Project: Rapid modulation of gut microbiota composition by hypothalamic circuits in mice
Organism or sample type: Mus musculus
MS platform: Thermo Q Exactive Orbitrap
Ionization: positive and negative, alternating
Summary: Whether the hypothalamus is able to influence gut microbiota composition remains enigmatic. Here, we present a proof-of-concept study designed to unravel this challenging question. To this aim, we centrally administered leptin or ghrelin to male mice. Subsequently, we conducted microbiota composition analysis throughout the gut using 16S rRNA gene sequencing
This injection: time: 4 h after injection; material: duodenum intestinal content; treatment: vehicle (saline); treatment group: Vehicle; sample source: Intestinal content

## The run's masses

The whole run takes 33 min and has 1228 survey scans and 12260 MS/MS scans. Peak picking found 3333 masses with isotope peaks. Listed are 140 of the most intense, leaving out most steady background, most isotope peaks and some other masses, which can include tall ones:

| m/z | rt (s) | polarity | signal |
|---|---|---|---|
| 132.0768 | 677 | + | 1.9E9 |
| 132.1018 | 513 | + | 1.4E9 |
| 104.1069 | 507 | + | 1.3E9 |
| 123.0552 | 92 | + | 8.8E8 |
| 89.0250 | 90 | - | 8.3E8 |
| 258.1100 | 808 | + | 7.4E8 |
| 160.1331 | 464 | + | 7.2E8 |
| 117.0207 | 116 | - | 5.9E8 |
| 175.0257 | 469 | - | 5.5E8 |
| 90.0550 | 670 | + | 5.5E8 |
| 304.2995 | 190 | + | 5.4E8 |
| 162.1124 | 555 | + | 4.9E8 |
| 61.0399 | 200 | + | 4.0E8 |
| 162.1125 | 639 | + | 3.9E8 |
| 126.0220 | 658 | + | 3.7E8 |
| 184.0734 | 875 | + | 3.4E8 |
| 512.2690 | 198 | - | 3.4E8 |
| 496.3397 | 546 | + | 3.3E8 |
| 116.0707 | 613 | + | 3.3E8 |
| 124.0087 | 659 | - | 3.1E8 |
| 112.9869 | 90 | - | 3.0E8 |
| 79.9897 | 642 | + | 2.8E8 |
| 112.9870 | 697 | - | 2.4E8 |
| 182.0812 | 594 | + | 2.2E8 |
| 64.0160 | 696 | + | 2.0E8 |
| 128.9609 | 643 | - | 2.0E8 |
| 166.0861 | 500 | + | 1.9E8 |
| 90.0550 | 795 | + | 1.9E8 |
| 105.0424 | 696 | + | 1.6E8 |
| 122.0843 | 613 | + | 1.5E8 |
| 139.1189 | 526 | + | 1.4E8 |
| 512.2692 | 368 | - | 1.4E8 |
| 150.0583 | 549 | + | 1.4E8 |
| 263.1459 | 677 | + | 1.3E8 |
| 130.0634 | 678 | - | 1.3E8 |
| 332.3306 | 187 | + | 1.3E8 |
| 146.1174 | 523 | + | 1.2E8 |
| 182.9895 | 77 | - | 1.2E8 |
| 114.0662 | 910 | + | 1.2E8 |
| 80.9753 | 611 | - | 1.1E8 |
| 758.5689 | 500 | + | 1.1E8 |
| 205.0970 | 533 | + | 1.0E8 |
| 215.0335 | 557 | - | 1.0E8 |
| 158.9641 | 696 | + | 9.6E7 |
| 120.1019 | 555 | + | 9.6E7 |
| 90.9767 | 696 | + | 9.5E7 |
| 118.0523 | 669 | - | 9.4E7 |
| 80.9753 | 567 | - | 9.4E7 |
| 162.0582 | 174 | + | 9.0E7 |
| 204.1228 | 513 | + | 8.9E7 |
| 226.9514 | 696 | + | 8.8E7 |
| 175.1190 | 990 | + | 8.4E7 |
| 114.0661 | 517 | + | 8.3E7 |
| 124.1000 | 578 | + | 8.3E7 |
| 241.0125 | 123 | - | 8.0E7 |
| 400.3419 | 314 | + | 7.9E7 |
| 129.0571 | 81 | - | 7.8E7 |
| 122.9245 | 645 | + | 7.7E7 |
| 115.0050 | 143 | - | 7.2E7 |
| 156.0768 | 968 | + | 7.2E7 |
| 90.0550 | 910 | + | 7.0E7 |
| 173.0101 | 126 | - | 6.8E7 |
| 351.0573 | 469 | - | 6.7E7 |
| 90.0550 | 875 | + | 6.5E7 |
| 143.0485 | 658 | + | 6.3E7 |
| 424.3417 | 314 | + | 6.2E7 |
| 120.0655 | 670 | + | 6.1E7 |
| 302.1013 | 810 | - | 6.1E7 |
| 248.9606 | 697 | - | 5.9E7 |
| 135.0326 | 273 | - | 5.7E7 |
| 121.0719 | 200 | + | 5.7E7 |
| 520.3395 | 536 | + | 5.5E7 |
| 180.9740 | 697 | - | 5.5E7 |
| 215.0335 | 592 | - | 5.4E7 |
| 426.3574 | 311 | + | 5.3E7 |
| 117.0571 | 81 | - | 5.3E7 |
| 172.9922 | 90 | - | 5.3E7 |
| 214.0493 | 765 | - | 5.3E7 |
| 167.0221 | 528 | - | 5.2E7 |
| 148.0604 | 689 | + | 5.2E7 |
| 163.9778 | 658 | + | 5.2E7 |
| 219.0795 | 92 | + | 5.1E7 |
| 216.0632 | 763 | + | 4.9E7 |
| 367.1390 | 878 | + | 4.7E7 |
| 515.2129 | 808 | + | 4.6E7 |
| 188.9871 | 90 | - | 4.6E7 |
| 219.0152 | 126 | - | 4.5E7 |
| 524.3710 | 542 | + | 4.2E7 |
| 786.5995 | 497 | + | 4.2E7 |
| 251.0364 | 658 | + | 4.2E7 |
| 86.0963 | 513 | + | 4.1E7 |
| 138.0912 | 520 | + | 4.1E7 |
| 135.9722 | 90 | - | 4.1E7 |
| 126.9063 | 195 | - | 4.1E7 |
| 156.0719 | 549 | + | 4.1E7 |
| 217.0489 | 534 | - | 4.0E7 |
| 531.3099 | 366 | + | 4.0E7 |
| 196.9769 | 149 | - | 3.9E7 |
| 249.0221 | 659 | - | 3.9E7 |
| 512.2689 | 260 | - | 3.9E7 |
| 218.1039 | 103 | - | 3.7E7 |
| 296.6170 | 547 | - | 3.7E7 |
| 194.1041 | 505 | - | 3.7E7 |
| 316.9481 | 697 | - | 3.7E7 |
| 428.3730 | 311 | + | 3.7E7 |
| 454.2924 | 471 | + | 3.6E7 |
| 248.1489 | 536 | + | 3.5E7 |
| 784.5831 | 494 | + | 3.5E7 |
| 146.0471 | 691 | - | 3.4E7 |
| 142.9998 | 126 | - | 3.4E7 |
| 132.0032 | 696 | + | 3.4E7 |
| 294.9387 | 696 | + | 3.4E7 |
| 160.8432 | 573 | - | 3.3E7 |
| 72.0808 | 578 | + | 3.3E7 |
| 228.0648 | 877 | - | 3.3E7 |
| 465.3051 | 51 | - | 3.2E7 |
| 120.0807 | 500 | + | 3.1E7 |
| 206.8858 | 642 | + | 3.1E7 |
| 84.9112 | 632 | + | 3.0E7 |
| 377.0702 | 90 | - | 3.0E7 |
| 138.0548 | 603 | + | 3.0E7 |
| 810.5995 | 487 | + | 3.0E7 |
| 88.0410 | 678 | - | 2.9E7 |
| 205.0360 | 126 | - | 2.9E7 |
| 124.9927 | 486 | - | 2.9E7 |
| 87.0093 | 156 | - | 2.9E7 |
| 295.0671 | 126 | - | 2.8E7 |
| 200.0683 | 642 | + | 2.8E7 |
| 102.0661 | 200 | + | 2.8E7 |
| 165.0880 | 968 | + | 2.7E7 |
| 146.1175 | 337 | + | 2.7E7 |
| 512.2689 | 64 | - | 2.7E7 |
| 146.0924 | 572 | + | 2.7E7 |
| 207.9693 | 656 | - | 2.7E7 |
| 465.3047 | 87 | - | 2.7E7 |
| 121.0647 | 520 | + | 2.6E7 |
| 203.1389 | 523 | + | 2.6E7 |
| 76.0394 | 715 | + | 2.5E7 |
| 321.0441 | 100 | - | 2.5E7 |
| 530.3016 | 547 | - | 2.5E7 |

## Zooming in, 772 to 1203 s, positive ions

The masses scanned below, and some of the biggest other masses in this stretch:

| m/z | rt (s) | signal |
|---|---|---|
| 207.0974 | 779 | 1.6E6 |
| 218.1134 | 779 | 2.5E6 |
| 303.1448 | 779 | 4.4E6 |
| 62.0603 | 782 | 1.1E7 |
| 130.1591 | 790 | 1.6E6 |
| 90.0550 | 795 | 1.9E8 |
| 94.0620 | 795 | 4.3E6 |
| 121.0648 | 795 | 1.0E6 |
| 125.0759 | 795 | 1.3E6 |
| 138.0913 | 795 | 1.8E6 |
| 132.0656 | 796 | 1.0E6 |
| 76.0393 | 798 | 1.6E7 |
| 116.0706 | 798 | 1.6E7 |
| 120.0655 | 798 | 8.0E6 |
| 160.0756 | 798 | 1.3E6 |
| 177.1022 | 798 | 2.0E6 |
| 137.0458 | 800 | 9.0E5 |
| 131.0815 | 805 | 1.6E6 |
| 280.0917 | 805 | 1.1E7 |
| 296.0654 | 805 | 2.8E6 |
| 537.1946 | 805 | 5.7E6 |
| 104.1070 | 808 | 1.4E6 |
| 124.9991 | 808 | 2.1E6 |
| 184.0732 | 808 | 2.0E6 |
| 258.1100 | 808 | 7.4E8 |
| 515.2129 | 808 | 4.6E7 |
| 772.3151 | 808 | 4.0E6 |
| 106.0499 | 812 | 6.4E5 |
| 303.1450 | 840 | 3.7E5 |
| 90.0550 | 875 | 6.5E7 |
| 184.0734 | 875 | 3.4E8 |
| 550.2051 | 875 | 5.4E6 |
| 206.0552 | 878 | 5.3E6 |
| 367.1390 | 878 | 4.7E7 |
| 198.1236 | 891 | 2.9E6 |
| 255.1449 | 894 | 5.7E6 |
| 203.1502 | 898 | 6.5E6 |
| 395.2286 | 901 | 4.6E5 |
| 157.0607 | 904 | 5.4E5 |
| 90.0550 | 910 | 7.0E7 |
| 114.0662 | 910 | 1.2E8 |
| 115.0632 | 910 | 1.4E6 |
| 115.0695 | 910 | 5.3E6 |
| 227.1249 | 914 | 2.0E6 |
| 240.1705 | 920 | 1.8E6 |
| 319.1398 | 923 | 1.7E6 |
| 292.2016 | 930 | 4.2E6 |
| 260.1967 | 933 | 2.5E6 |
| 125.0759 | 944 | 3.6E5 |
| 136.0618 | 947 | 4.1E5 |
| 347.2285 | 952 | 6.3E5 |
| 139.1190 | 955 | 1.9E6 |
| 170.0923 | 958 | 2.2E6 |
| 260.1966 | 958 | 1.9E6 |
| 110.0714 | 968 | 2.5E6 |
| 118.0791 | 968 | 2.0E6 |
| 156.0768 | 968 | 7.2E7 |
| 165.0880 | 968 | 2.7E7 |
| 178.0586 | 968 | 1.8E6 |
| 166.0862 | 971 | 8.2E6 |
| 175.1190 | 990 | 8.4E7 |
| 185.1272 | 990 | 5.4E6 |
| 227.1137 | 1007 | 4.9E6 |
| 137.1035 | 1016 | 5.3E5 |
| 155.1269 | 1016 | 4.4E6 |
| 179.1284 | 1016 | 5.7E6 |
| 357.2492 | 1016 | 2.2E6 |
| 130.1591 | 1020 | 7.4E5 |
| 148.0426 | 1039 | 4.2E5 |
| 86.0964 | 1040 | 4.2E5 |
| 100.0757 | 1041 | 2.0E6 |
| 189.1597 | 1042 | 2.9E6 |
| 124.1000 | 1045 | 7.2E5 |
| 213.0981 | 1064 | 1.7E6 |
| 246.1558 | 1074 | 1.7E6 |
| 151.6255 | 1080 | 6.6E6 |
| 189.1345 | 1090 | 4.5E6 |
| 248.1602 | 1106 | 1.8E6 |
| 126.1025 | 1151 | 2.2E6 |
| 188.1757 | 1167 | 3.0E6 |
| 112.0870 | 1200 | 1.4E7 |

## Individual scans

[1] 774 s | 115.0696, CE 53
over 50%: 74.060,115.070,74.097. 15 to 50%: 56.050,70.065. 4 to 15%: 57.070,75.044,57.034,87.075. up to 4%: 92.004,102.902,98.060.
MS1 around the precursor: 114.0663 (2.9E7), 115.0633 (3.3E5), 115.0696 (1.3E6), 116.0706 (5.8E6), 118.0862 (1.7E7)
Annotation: Ion formula probably C4H8N3O+. The selected precursor is its M+1 isotope peak.

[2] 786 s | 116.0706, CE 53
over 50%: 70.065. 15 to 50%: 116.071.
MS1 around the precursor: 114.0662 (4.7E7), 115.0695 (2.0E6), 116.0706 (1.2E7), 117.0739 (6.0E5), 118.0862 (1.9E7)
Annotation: C5H10NO2+; most likely C5H9NO2 as [M+H]+. No structure assigned.
Fragment ions: 70.065 = C4H8N+ (CH2O2 lost); 116.071 = C5H10NO2+ precursor
Possible structures for C5H9NO2 [M+H]+ (probability): 0.34 Proline, O=C(O)C1CCCN1; 0.66 other

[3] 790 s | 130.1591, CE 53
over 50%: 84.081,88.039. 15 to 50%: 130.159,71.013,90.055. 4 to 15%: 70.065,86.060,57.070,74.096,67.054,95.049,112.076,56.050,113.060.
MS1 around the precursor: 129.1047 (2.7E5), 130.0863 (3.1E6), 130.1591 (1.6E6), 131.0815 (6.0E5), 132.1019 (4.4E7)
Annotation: Ion formula probably C8H20N+. Some main peaks are unassigned, so the spectrum may be mixed. The spectrum may be mixed.

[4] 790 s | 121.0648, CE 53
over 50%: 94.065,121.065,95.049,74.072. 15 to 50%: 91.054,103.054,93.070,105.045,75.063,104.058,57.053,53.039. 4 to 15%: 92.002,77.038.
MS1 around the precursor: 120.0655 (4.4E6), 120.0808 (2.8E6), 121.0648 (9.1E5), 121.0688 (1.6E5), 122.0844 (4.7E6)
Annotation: Composition C8H9O+; not identified further. A better scan would help confirm this.

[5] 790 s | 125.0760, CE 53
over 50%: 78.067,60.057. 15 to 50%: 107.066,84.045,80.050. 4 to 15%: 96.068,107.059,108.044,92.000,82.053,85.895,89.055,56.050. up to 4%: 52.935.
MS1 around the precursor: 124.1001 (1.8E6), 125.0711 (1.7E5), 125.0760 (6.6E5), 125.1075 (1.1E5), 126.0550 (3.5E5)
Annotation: Neutral losses: H2O to 107.066. Formula: undetermined. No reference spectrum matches.

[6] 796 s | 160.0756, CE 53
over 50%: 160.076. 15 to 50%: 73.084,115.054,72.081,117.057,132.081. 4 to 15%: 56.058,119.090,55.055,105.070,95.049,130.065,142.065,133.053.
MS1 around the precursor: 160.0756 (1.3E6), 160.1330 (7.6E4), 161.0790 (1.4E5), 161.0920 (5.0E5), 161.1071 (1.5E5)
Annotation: C10H10NO+; most likely C10H9NO as [M+H]+. No structure assigned.
Fragment ions: 55.055 = C4H7+ (C6H3NO lost); 95.049 = C6H7O+ (C4H3N lost); 105.070 = C8H9+ (C2HNO lost); 115.054 = C9H7+ (CH3NO lost); 117.057 = C8H7N+•; 130.065 = C9H8N+ (CH2O lost); 132.081 = C9H10N+ (CO lost); 133.053 = C8H7NO+•; 142.065 = C10H8N+ (H2O lost); 160.076 = C10H10NO+ precursor
Possible structures for C10H9NO [M+H]+ (probability): 0.14 4-pyrrol-1-ylphenol, Oc1ccc(-n2cccc2)cc1; 0.86 other

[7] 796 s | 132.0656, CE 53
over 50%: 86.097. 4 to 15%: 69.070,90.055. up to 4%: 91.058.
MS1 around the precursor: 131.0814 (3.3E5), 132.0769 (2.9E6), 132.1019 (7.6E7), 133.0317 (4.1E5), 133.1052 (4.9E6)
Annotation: Composition C5H10NO3+; not identified further. A better scan would help confirm this. Some main peaks are unassigned, so the spectrum may be mixed. The spectrum may be mixed.

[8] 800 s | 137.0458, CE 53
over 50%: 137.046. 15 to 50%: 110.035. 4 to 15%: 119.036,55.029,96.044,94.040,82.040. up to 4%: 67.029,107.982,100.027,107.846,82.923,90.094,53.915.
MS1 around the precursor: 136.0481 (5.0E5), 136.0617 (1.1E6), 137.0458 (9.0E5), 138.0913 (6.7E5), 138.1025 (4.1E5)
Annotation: Likely Hypoxanthine, Oc1ncnc2nc[nH]c12 (C5H4N4O, [M+H]+).
Fragment ions: 55.029 = C2H3N2+ (C3H2N2O lost); 67.029 = C3H3N2+ (C2H2N2O lost); 82.040 = C3H4N3+ (C2HNO lost); 94.040 = C4H4N3+ (HNCO lost); 110.035 = C4H4N3O+ (HCN lost); 119.036 = C5H3N4+ (H2O lost); 137.046 = C5H5N4O+ precursor
Possible structures for C5H4N4O [M+H]+ (probability): 0.74 Hypoxanthine, Oc1ncnc2nc[nH]c12; 0.05 Allopurinol, Oc1ncnc2n[nH]cc12; 0.21 other

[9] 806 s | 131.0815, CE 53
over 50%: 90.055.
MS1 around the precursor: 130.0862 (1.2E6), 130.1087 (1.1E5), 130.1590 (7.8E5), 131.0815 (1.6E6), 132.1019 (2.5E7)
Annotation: Composition C5H11N2O2+; not identified further. A better scan would help confirm this.
Fragment ions: 90.055 = C3H8NO2+ (C2H3N lost)

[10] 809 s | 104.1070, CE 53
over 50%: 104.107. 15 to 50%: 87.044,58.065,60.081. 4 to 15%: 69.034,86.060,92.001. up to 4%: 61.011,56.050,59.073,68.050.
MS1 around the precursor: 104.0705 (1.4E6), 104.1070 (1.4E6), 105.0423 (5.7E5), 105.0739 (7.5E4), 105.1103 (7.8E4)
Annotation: Composition C5H14NO+; not identified further. The spectrum may be mixed.

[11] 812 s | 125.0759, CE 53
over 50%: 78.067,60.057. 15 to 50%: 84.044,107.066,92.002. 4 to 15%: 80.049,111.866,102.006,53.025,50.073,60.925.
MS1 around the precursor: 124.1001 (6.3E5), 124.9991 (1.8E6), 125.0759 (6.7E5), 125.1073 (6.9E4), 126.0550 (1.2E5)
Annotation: Formula: undetermined. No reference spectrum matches. The spectrum may be mixed.

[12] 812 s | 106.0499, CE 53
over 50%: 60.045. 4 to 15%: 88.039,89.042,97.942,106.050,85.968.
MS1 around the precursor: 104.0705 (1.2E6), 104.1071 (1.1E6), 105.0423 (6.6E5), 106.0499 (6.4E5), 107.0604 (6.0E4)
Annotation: Likely SERINE, NC(CO)C(=O)O (C3H7NO3, [M+H]+).
Fragment ions: 60.045 = C2H6NO+ (CH2O2 lost); 88.039 = C3H6NO2+ (H2O lost); 106.050 = C3H8NO3+ precursor
Possible structures for C3H7NO3 [M+H]+ (probability): 0.79 SERINE, NC(CO)C(=O)O; 0.21 other

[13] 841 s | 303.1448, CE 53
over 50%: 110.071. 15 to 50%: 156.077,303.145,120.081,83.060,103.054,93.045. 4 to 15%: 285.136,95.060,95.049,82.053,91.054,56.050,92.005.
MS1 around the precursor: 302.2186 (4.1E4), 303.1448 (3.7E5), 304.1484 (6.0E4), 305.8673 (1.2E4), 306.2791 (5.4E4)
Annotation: C15H19N4O3+; most likely C15H18N4O3 as [M+H]+. No structure assigned. Class: Carboxylic acids and derivatives.
Fragment ions: 56.050 = C3H6N+; 83.060 = C4H7N2+; 91.054 = C7H7+; 93.045 = C5H5N2+; 95.060 = C5H7N2+; 103.054 = C8H7+; 110.071 = C5H8N3+ (C10H11NO3 lost); 120.081 = C8H10N+ (C7H9N3O3 lost); 156.077 = C6H10N3O2+ (C9H9NO lost); 285.136 = C15H17N4O2+ (H2O lost); 303.145 = C15H19N4O3+ precursor
Possible structures for C15H18N4O3 [M+H]+ (probability): 0.24 Histidinyl-Phenylalanine, NC(Cc1cnc[nH]1)C(=O)NC(Cc1ccccc1)C(=O)O; 0.76 other

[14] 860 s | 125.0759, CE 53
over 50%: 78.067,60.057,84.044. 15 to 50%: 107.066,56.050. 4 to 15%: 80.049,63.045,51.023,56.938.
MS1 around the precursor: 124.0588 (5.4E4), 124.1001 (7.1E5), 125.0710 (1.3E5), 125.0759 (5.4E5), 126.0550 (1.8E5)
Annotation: Neutral losses: H2O to 107.066. Formula: undetermined. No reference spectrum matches.

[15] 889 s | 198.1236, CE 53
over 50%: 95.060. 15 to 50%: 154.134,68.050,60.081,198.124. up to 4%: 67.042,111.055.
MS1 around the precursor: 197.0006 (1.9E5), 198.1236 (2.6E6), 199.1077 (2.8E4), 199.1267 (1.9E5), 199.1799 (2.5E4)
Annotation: Likely Hercynine, C[N+](C)(C)C(Cc1cnc[nH]1)C(=O)[O-] (C9H15N3O2, [M+H]+).
Fragment ions: 60.081 = C3H10N+ protonated trimethylamine; 68.050 = C4H6N+ (C5H10N2O2 lost); 95.060 = C5H7N2+ (C4H9NO2 lost); 154.134 = C8H16N3+ (CO2 lost); 198.124 = C9H16N3O2+ precursor
Possible structures for C9H15N3O2 [M+H]+ (probability): 0.71 Hercynine, C[N+](C)(C)C(Cc1cnc[nH]1)C(=O)[O-]; 0.29 other

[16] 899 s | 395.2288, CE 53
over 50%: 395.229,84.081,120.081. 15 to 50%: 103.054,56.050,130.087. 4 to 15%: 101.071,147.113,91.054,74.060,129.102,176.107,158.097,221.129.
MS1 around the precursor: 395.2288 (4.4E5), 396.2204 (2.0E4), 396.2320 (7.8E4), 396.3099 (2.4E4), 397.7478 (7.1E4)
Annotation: [M+H]+ of C19H30N4O5; a weak lead is threonylphenylalanyllysine, CC(O)C(N)C(=O)NC(Cc1ccccc1)C(=O)NC(CCCCN)C(=O)O or something close to it.
Fragment ions: 56.050 = C3H6N+; 74.060 = C3H8NO+; 84.081 = C5H10N+; 91.054 = C7H7+; 101.071 = C4H9N2O+; 103.054 = C8H7+; 120.081 = C8H10N+; 129.102 = C6H13N2O+; 130.087 = C6H12NO2+; 147.113 = C6H15N2O2+; 158.097 = C11H12N+; 176.107 = C11H14NO+; 221.129 = C12H17N2O2+ (C7H14N2O3 lost); 395.229 = C19H31N4O5+ precursor

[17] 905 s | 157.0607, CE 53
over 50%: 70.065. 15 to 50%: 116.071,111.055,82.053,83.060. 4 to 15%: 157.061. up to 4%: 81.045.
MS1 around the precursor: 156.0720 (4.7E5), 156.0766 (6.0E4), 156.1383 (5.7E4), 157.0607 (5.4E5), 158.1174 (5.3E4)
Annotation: Likely O=C(O)C(O)Cc1c[nH]cn1 (C6H8N2O3, [M+H]+).
Fragment ions: 70.065 = C4H8N+ (C2HNO3 lost); 83.060 = C4H7N2+ (*Cc1c[nH]cn1); 111.055 = C5H7N2O+ (CH2O2 lost); 157.061 = C6H9N2O3+ precursor
Possible structures for C6H8N2O3 [M+H]+ (probability): 0.79 O=C(O)C(O)Cc1c[nH]cn1; 0.21 other

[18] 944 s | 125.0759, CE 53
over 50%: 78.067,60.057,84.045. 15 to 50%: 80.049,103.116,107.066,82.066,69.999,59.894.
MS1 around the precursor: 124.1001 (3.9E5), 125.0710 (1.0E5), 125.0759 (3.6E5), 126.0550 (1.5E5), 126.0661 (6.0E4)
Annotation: Neutral losses: H2O to 107.066. Formula: undetermined. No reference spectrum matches.

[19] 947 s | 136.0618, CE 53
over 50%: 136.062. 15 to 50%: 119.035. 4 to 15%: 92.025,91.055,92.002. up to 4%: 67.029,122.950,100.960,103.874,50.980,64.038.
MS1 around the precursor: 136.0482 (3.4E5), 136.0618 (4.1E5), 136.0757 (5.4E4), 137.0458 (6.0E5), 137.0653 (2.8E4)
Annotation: Composition C5H6N5+; not identified further. Class: Imidazopyrimidines. A better scan would help confirm this.
Fragment ions: 67.029 = C3H3N2+ (C2H3N3 lost); 92.025 = C4H2N3+ (CH4N2 lost); 119.035 = C5H3N4+ (NH3 lost); 136.062 = C5H6N5+ precursor

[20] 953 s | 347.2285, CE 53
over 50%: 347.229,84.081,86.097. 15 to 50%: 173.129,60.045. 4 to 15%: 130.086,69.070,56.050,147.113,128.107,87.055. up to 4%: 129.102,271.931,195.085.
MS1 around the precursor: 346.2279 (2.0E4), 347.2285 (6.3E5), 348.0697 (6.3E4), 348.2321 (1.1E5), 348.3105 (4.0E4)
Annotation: C15H31N4O5+; most likely C15H30N4O5 as [M+H]+. No structure assigned.
Fragment ions: 56.050 = C3H6N+; 60.045 = C2H6NO+; 69.070 = C5H9+; 84.081 = C5H10N+; 86.097 = C5H12N+; 87.055 = C3H7N2O+; 128.107 = C7H14NO+; 129.102 = C6H13N2O+; 130.086 = C6H12NO2+; 147.113 = C6H15N2O2+; 173.129 = C8H17N2O2+ (C7H14N2O3 lost); 347.229 = C15H31N4O5+ precursor
Possible structures for C15H30N4O5 [M+H]+ (probability): 0.23 serylisoleucyllysine, CCC(C)C(NC(=O)C(N)CO)C(=O)NC(CCCCN)C(=O)O; 0.77 other

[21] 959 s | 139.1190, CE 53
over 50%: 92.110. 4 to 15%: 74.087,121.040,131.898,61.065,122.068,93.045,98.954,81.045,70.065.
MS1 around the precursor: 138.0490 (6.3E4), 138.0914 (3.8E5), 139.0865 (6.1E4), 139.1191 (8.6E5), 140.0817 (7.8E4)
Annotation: Formula: undetermined. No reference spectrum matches.

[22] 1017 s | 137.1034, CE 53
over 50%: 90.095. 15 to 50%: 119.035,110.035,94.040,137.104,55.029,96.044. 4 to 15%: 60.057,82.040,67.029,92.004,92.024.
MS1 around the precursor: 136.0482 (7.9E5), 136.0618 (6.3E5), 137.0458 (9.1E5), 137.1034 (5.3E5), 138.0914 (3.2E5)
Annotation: Formula: undetermined. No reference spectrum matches. The spectrum may be mixed.

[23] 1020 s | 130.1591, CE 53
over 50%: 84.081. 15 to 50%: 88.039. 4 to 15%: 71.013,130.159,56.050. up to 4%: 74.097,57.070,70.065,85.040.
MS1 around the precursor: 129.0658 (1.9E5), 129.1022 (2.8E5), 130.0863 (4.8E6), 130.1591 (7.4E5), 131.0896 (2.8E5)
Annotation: Ion formula probably C8H20N+. Some main peaks are unassigned, so the spectrum may be mixed. The spectrum may be mixed.

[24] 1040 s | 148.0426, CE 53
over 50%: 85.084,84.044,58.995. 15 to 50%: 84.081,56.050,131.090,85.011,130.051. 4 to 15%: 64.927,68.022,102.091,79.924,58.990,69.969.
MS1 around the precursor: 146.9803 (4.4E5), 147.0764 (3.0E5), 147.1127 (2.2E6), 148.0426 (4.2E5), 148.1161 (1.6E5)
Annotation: Ion formula probably C5H10NO2S+. The spectrum may be mixed.
Fragment ions: 56.050 = C3H6N+ (C2H4O2S lost); 58.995 = C2H3S+ (C3H7NO2 lost); 84.044 = C4H6NO+ (CH4OS lost); 84.081 = C5H10N+ (O2S lost); 85.011 = C4H5S+ (CH5NO2 lost)

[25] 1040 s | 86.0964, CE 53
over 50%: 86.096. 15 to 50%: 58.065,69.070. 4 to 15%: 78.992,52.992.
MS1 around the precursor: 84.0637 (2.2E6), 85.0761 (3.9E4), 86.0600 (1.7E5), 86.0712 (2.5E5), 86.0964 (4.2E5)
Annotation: C5H12N+; most likely C5H11N as [M+H]+. No structure assigned. The spectrum may be mixed.
Fragment ions: 58.065 = C3H8N+ (C2H4 lost); 69.070 = C5H9+ (NH3 lost); 86.096 = C5H12N+ precursor
Possible structures for C5H11N [M+H]+ (probability): 0.34 Piperidine, C1CCNCC1; 0.11 2-ethyl-3-methylaziridine, CCC1NC1C; 0.07 2,2-dimethylazetidine, CC1(C)CCN1; 0.48 other

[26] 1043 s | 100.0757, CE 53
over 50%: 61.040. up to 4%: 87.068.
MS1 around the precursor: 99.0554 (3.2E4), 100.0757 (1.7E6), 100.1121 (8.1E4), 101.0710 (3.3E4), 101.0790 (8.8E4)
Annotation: Ion formula probably C5H10NO+. A better scan would help confirm this. Some main peaks are unassigned, so the spectrum may be mixed.

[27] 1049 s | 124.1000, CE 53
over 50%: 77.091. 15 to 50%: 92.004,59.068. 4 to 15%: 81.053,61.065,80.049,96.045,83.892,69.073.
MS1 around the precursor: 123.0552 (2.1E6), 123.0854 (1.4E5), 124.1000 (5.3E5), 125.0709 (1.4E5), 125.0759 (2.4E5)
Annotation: Low-mass fragments fit 80.049 C5H6N+. Formula: undetermined. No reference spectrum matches.

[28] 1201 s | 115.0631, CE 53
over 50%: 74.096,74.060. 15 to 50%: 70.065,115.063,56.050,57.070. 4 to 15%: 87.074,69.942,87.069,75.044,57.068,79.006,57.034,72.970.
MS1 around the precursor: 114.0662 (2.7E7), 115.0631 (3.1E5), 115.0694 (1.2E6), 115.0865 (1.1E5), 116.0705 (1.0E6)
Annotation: Low-mass fragments fit 74.060 C3H8NO+, 70.065 C4H8N+, 57.070 C4H9+, 56.050 C3H6N+. Formula: undetermined. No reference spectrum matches. The spectrum may be mixed.

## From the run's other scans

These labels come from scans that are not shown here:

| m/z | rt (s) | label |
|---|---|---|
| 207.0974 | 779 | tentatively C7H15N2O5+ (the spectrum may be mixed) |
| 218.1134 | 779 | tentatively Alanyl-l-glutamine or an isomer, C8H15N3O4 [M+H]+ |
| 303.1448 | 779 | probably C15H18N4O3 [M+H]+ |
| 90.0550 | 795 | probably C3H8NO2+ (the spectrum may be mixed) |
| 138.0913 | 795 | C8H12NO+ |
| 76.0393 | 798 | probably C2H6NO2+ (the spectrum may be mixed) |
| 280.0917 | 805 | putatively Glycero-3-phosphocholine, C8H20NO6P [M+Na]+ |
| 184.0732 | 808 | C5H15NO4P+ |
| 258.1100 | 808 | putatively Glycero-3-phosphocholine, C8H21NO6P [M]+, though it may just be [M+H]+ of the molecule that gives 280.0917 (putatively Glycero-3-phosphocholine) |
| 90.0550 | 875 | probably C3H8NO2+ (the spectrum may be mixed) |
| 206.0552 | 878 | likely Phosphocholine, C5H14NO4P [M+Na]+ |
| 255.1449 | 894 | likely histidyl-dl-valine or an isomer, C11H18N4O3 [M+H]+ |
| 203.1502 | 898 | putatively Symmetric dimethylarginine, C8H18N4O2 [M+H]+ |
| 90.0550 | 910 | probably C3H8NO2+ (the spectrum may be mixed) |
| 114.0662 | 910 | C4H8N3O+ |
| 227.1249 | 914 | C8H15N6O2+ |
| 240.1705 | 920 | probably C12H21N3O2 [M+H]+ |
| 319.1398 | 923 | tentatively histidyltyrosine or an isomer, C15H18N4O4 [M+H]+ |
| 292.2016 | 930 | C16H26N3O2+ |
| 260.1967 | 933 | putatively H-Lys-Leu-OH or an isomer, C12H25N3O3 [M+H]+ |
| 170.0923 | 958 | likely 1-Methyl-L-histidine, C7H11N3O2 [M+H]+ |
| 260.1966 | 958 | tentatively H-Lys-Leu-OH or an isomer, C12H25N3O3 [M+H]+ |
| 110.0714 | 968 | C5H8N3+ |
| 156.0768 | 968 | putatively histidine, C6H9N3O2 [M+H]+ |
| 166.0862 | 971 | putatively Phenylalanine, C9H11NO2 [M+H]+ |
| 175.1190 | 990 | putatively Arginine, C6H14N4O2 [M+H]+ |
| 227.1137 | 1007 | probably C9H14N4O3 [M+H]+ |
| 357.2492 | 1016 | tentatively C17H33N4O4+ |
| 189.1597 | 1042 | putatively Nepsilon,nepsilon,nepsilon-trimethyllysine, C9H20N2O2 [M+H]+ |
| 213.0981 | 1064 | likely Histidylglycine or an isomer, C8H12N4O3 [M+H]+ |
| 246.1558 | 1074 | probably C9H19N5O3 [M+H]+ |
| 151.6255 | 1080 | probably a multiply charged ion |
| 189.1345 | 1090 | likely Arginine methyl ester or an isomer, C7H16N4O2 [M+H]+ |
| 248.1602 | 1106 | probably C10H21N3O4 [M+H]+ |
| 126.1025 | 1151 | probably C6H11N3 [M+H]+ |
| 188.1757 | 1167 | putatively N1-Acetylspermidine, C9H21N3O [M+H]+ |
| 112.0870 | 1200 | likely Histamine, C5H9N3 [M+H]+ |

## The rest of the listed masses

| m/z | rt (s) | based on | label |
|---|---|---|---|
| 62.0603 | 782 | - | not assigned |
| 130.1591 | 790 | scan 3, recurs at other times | tentatively C8H20N+ (the spectrum may be mixed) (perhaps background, or a peak's tail) |
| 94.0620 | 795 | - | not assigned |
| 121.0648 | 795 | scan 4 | probably C8H9O+ |
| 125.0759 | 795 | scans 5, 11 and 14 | not assigned |
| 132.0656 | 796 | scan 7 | probably C5H10NO3+ (the spectrum may be mixed) |
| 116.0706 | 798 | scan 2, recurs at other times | probably C5H9NO2 [M+H]+ (perhaps background, or a peak's tail) |
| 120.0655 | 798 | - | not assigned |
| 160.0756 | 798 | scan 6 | probably C10H9NO [M+H]+ |
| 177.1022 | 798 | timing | probably [M+NH4]+ of the molecule that gives 160.0756 (C10H9NO) |
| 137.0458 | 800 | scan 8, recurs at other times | likely Hypoxanthine, C5H4N4O [M+H]+ (perhaps background, or a peak's tail) |
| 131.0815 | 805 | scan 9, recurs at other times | probably C5H11N2O2+ (perhaps background, or a peak's tail) |
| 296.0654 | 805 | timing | probably [M+K]+ of the molecule that gives 280.0917 (putatively Glycero-3-phosphocholine) |
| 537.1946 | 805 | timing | probably [2M+Na]+ of the molecule that gives 280.0917 (putatively Glycero-3-phosphocholine) |
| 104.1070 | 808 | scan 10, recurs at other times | probably C5H14NO+ (the spectrum may be mixed) (perhaps background, or a peak's tail) |
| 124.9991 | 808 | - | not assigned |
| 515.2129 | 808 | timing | probably [2M+H]+ of the molecule that gives 280.0917 (putatively Glycero-3-phosphocholine) |
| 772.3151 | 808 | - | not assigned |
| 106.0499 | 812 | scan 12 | likely SERINE, C3H7NO3 [M+H]+ |
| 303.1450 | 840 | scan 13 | probably C15H18N4O3 [M+H]+ |
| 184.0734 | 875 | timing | probably [M+H]+ of the molecule that gives 206.0552 (likely Phosphocholine) |
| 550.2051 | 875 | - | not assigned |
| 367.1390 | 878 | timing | probably [2M+H]+ of the molecule that gives 206.0552 (likely Phosphocholine) |
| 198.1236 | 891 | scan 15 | likely Hercynine, C9H15N3O2 [M+H]+ |
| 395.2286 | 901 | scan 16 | tentatively threonylphenylalanyllysine or an isomer, C19H30N4O5 [M+H]+ |
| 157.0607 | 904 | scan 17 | likely O=C(O)C(O)Cc1c[nH]cn1, C6H8N2O3 [M+H]+ |
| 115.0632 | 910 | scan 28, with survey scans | probably an isotope peak of 114.0662 |
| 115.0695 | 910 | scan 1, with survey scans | probably an isotope peak of 114.0662 |
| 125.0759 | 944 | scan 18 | not assigned |
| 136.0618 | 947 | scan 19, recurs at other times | probably C5H6N5+ (perhaps background, or a peak's tail) |
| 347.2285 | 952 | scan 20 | probably C15H30N4O5 [M+H]+ |
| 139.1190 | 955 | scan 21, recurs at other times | not assigned (perhaps background, or a peak's tail) |
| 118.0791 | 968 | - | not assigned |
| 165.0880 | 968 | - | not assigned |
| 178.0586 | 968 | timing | probably [M+Na]+ of the molecule that gives 156.0768 (putatively histidine) |
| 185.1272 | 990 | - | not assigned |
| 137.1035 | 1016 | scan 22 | not assigned |
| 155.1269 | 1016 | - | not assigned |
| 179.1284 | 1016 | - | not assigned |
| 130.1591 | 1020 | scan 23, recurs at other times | tentatively C8H20N+ (the spectrum may be mixed) (perhaps background, or a peak's tail) |
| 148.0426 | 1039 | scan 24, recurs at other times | tentatively C5H10NO2S+ (the spectrum may be mixed) (perhaps background, or a peak's tail) |
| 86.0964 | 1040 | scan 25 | probably C5H11N [M+H]+ (the spectrum may be mixed) |
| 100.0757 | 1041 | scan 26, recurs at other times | tentatively C5H10NO+ (the spectrum may be mixed) (perhaps background, or a peak's tail) |
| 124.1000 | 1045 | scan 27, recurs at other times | not assigned (perhaps background, or a peak's tail) |

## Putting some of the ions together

- At 798 s, 2 masses probably come from one molecule, C10H9NO: 160.0756 [M+H]+ and 177.1022 [M+NH4]+.
- At 805 s, 4 masses probably come from one molecule, putatively Glycero-3-phosphocholine (C8H20NO6P): 280.0917 [M+Na]+, 296.0654 [M+K]+, 515.2129 [2M+H]+ and 537.1946 [2M+Na]+.
- At 878 s, 3 masses probably come from one molecule, likely Phosphocholine (C5H14NO4P): 206.0552 [M+Na]+, 184.0734 [M+H]+ and 367.1390 [2M+H]+.
- At 968 s, 2 masses probably come from one molecule, putatively histidine (C6H9N3O2): 156.0768 [M+H]+ and 178.0586 [M+Na]+.